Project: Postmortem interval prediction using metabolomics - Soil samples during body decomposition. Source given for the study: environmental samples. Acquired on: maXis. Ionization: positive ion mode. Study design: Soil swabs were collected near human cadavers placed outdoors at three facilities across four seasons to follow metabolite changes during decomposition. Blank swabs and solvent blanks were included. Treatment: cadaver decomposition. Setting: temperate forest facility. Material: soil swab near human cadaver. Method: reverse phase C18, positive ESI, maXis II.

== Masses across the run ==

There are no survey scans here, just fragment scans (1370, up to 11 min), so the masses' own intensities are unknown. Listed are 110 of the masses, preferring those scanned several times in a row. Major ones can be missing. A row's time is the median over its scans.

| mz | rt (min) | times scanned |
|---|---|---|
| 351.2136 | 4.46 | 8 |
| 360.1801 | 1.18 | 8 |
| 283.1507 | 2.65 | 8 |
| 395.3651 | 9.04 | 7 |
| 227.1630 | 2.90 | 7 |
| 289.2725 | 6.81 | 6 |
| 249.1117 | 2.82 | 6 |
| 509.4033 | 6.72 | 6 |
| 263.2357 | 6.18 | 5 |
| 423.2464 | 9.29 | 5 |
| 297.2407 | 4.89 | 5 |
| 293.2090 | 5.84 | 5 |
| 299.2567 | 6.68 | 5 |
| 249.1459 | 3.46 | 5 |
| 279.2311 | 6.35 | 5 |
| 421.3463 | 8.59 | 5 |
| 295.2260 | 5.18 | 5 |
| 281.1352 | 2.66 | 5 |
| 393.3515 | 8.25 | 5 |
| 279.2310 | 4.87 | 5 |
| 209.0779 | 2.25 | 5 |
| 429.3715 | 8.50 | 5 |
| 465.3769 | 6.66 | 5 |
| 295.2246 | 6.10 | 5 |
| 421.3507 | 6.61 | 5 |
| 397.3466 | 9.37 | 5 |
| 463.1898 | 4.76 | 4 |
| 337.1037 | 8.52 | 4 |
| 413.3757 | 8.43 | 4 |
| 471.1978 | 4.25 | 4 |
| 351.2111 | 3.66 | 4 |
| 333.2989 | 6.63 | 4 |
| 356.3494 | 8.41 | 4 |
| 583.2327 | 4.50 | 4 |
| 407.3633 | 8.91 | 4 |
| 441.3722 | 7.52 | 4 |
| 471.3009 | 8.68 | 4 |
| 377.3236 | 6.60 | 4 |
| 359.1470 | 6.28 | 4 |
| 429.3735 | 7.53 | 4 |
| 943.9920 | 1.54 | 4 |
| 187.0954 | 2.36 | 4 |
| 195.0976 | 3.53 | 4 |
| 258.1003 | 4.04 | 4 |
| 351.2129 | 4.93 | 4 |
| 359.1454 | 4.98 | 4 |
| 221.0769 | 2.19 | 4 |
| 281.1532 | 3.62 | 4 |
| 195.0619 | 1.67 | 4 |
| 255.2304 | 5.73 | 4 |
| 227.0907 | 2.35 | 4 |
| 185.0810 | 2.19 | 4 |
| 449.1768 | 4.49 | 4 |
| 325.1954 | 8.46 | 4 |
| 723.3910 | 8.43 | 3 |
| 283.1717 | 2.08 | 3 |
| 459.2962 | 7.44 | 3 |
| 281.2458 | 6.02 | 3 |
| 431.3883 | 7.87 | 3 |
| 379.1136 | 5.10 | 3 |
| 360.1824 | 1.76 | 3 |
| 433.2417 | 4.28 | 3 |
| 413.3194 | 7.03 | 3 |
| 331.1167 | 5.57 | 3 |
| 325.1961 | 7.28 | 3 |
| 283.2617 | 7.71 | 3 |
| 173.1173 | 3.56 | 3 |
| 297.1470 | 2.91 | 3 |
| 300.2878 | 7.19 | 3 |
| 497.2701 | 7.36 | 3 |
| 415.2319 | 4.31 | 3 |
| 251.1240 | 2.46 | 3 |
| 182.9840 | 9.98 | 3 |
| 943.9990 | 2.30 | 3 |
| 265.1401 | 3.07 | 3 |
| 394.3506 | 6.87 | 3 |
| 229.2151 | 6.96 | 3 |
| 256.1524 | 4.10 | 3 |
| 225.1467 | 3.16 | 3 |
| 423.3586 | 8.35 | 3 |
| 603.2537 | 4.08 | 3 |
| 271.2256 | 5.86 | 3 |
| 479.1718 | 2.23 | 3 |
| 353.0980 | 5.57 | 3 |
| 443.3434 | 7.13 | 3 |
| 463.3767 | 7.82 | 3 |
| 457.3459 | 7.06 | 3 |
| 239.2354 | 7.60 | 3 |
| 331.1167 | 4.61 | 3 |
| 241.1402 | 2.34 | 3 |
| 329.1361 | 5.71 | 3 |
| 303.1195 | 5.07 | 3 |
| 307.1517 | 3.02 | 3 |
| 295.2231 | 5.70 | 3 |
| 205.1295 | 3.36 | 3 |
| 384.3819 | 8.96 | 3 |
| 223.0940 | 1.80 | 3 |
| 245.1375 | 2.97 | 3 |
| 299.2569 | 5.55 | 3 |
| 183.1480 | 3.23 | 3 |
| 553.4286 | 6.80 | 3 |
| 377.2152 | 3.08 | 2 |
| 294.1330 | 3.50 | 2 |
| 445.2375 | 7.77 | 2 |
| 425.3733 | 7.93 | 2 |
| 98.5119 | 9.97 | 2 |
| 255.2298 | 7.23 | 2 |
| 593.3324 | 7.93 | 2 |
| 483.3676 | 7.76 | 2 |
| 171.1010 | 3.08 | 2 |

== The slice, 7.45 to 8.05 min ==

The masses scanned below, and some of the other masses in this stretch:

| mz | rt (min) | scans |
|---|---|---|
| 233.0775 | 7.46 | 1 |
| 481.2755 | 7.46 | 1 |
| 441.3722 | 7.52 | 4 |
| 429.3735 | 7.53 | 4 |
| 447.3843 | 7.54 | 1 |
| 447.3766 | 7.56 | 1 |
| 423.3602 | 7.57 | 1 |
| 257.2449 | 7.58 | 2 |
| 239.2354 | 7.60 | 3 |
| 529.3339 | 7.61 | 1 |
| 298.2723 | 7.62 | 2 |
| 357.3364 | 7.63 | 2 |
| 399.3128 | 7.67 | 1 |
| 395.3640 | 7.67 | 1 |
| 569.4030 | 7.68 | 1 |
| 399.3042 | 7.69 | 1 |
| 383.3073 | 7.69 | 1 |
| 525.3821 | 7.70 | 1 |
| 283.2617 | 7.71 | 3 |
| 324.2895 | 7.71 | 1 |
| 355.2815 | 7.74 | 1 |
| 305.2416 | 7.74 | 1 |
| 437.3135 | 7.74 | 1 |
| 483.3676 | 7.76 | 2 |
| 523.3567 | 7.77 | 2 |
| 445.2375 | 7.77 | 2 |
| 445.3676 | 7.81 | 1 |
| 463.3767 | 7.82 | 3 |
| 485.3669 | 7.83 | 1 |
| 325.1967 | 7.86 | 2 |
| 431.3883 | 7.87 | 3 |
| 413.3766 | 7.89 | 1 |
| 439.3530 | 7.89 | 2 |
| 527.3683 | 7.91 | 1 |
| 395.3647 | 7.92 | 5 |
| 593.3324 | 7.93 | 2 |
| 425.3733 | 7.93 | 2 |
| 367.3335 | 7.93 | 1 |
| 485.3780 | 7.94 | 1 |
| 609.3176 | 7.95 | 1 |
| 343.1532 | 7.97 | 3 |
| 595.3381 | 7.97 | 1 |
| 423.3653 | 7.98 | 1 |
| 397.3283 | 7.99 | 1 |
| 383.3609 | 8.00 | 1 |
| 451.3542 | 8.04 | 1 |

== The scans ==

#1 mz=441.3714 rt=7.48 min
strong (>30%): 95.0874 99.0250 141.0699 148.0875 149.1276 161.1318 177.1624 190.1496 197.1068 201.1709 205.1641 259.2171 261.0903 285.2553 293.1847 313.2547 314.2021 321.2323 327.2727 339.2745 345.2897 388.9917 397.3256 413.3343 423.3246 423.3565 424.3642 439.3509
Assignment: Best ion formula, uncertain: C30H49O2+. Some main peaks are unassigned, so the spectrum may be mixed.

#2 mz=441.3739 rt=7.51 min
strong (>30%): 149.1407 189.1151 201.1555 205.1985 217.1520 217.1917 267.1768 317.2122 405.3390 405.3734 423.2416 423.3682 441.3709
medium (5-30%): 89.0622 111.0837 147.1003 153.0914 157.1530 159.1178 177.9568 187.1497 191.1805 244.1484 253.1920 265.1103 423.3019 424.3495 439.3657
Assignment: Best ion formula, uncertain: C30H49O2+. A better scan would help confirm this. Some main peaks are unassigned, so the spectrum may be mixed.

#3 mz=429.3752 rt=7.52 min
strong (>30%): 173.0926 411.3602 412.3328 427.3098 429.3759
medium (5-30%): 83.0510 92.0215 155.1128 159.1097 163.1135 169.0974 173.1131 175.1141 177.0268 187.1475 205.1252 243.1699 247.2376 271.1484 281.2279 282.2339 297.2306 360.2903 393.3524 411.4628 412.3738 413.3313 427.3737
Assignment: Best ion formula, uncertain: C29H49O2+. A better scan would help confirm this. Some main peaks are unassigned, so the spectrum may be mixed.

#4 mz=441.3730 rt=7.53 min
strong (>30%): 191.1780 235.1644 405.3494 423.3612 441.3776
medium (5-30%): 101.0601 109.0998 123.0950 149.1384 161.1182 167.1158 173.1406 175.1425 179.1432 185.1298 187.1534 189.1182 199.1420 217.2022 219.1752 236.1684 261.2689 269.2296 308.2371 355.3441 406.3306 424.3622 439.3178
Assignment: Composition C30H49O2+; not identified further.

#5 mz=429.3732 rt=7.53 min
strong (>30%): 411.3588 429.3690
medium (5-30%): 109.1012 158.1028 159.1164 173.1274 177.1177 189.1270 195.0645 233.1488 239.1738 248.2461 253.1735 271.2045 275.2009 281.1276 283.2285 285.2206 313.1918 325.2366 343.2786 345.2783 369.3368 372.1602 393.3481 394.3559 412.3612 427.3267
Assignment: Best ion formula, uncertain: C29H49O2+.

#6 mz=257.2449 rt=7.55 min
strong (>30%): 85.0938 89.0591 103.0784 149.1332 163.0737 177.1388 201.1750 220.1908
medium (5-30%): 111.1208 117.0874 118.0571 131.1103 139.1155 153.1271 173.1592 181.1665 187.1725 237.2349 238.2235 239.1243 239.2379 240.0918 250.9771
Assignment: Composition C16H33O2+; not identified further. A better scan would help confirm this.

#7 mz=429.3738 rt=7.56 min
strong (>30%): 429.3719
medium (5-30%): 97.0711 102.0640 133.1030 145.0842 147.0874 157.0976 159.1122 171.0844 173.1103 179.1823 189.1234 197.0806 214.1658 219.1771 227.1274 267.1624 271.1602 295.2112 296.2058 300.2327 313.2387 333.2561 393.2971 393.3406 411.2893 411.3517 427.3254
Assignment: Best ion formula, uncertain: C29H49O2+. A better scan would help confirm this. Some main peaks are unassigned, so the spectrum may be mixed.

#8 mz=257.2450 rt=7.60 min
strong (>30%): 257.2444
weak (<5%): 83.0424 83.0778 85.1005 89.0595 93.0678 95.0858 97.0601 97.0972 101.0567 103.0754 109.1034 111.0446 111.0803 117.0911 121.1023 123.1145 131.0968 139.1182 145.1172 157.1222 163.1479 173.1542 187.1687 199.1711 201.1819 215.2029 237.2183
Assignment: C16H33O2+; most likely C16H32O2 as [M+H]+. No structure assigned. Likely class: Fatty Acyls.
Candidates for C16H32O2 [M+H]+, with the chance of each: Palmitic acid, CCCCCCCCCCCCCCCC(=O)O, p=0.06 | other, p=0.94
Assigned peaks: 85.1005: C6H13+ | 95.0858: C7H11+ | 103.0754: C5H11O2+ | 111.0803: C7H11O+ | 117.0911: C6H13O2+ | 121.1023: C9H13+ | 157.1222: C9H17O2+ | 173.1542: C10H21O2+ | 187.1687: C11H23O2+ | 199.1711: C12H23O2+ | 215.2029: C13H27O2+ | 257.2444: precursor

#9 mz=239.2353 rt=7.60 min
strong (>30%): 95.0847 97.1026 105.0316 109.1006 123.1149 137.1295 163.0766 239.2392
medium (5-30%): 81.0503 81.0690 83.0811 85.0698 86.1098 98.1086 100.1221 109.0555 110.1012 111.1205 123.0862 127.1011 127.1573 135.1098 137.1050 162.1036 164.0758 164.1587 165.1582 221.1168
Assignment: Composition C16H31O+; not identified further. A better scan would help confirm this.

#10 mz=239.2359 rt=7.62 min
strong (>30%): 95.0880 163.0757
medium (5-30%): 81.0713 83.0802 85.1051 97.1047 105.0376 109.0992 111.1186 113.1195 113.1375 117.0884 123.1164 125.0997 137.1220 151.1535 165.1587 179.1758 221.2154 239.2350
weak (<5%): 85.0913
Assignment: Composition C16H31O+; not identified further. A better scan would help confirm this. Some main peaks are unassigned, so the spectrum may be mixed.

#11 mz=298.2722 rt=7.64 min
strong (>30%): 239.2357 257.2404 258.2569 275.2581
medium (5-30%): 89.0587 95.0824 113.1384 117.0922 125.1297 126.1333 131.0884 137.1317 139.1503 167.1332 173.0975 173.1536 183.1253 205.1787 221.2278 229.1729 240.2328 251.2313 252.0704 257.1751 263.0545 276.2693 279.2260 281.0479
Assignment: Best ion formula, uncertain: C18H36NO2+. Some main peaks are unassigned, so the spectrum may be mixed.

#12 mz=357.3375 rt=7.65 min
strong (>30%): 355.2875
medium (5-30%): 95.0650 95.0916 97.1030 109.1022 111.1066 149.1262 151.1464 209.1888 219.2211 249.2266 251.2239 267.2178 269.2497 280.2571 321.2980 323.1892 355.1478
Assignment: Best ion formula, uncertain: C22H45O3+. A better scan would help confirm this. Some main peaks are unassigned, so the spectrum may be mixed.

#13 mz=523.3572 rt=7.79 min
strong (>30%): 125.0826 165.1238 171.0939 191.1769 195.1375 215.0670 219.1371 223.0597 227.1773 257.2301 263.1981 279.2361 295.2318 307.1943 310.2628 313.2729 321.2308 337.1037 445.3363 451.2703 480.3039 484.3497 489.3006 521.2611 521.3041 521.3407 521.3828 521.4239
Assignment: Composition C28H52NaO7+; not identified further. This ion alone may not settle the call.

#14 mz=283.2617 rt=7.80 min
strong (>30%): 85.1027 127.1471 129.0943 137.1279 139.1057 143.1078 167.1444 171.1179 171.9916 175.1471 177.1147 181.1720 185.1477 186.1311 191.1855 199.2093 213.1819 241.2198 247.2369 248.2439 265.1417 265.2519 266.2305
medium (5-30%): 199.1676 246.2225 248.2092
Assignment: C18H35O2+; most likely C18H34O2 as [M+H]+. No structure assigned. Some main peaks are unassigned, so the spectrum may be mixed.

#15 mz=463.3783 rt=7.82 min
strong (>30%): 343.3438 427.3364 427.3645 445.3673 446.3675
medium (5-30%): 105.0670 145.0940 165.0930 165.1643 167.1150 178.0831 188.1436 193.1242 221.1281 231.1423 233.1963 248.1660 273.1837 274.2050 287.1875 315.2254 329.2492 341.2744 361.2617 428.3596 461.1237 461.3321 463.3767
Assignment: Best ion formula, uncertain: C29H51O4+. Some main peaks are unassigned, so the spectrum may be mixed.

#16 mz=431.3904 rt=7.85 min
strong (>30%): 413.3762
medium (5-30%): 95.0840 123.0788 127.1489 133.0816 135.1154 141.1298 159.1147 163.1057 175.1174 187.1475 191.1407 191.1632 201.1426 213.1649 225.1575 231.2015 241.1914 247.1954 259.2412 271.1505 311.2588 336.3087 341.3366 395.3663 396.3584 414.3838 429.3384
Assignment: Best ion formula, uncertain: C29H51O2+. A better scan would help confirm this.
Assigned peaks: 95.0840: C7H11+ | 123.0788: C8H11O+ | 127.1489: C9H19+ | 135.1154: C10H15+ | 187.1475: C14H19+ | 191.1407: C13H19O+ | 213.1649: C16H21+ | 259.2412: C19H31+ | 395.3663: C29H47+ | 413.3762: C29H49O+

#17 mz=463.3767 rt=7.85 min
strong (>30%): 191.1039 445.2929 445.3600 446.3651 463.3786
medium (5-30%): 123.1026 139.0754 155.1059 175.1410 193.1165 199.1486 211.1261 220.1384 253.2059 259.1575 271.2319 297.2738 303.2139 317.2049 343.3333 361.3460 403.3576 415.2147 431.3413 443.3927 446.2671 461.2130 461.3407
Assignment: Best ion formula, uncertain: C29H51O4+. A better scan would help confirm this. Some main peaks are unassigned, so the spectrum may be mixed.

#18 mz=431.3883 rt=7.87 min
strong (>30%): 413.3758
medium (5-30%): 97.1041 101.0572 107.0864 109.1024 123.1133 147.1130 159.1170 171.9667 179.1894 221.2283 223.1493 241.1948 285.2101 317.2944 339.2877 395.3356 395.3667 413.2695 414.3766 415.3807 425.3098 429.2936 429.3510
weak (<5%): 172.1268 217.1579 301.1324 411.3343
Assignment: Best ion formula, uncertain: C29H51O2+.
Assigned peaks: 107.0864: C8H11+ | 109.1024: C8H13+ | 159.1170: C12H15+ | 217.1579: C15H21O+ | 221.2283: C16H29+ | 395.3667: C29H47+ | 413.3758: C29H49O+

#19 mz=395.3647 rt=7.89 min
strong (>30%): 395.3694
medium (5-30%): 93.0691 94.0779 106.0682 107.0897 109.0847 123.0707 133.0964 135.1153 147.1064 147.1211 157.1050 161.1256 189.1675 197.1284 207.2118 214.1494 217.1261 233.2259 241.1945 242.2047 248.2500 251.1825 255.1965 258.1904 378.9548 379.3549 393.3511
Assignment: Composition C29H47+; not identified further. This ion alone may not settle the call.

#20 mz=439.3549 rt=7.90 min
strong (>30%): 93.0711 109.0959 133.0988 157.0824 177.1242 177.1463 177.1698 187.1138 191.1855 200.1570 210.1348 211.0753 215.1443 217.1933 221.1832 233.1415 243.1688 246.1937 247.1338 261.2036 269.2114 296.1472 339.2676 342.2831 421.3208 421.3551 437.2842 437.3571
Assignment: Best ion formula, uncertain: C30H47O2+. A better scan would help confirm this. Some main peaks are unassigned, so the spectrum may be mixed.

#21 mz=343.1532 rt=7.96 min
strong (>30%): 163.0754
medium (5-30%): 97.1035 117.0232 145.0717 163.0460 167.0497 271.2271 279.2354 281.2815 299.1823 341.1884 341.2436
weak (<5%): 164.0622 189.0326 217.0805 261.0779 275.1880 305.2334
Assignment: [M+H]+ of C20H22O5; best candidate, uncertain: Di(propylene glycol) dibenzoate, CC(COCC(C)OC(=O)c1ccccc1)OC(=O)c1ccccc1. Likely class: Benzene and substituted derivatives. A better scan would help confirm this.
Candidates for C20H22O5 [M+H]+, with the chance of each: Di(propylene glycol) dibenzoate, CC(COCC(C)OC(=O)c1ccccc1)OC(=O)c1ccccc1, p=0.57 | 2-(2-benzoyloxypropoxy)propyl benzoate, CC(COC(=O)c1ccccc1)OCC(C)OC(=O)c1ccccc1, p=0.10 | 3-(3-benzoyloxypropoxy)propyl benzoate, O=C(OCCCOCCCOC(=O)c1ccccc1)c1ccccc1, p=0.09 | 2-(1-benzoyloxypropan-2-yloxy)propyl benzoate, CC(COC(=O)c1ccccc1)OC(C)COC(=O)c1ccccc1, p=0.08 | other, p=0.16
Assigned peaks: 163.0754: C10H11O2+ | 167.0497: C12H7O+ | 261.0779: C14H13O5+

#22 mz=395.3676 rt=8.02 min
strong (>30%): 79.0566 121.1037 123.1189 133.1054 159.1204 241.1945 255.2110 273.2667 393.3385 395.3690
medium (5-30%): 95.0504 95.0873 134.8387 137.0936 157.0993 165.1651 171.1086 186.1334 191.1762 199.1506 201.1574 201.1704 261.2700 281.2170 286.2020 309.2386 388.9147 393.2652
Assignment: Small ions: 165.1651 C12H21+, 95.0873 C7H11+.

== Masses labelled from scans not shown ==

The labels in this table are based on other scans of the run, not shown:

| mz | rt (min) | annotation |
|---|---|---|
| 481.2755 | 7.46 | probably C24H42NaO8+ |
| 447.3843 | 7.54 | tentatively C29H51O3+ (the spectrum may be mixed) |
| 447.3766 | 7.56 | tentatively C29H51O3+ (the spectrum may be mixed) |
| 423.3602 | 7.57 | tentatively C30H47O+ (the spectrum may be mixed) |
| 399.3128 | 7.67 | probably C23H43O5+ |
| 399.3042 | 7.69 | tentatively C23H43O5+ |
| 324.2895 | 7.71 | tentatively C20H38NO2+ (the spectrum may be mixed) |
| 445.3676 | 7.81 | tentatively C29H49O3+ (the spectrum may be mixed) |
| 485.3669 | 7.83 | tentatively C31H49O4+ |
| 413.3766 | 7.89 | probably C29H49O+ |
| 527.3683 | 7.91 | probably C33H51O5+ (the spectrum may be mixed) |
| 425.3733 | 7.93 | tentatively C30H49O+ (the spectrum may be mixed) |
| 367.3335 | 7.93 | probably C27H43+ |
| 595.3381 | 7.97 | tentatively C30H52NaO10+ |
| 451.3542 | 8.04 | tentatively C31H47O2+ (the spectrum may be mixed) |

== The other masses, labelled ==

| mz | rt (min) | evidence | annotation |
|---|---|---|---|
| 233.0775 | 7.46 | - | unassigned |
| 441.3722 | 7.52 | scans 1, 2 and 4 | tentatively C30H49O2+ (the spectrum may be mixed) |
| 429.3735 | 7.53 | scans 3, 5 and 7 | tentatively C29H49O2+ (the spectrum may be mixed) |
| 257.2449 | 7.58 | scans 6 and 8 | probably C16H32O2 [M+H]+ |
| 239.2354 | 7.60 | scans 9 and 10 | probably C16H31O+ |
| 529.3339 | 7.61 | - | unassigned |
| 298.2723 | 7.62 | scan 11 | tentatively C18H36NO2+ (the spectrum may be mixed) |
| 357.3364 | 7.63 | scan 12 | tentatively C22H45O3+ (the spectrum may be mixed) |
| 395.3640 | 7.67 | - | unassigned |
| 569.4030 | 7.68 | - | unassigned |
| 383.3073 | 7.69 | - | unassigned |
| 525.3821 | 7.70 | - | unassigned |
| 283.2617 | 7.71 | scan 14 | probably C18H34O2 [M+H]+ (the spectrum may be mixed) |
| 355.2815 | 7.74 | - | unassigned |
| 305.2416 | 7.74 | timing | probably [M+Na]+ of the molecule that gives 283.2617 (C18H34O2) |
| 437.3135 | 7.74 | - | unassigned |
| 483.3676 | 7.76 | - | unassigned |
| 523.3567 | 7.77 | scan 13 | probably C28H52NaO7+ |
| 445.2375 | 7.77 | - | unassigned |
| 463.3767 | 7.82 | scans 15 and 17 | tentatively C29H51O4+ (the spectrum may be mixed) |
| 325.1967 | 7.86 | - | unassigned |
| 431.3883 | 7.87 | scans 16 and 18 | tentatively C29H51O2+ |
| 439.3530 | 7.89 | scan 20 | tentatively C30H47O2+ (the spectrum may be mixed) |
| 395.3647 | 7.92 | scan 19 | probably C29H47+ |
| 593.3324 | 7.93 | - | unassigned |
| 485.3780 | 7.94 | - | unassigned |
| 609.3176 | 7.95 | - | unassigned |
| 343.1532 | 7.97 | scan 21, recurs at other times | tentatively Di(propylene glycol) dibenzoate, C20H22O5 [M+H]+, usually a lab contaminant (perhaps background, or a peak's tail) |
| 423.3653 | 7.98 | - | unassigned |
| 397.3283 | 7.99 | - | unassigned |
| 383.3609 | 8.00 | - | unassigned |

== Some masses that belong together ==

- At 7.71 min, 2 masses probably come from one molecule, C18H34O2: 283.2617 [M+H]+ and 305.2416 [M+Na]+.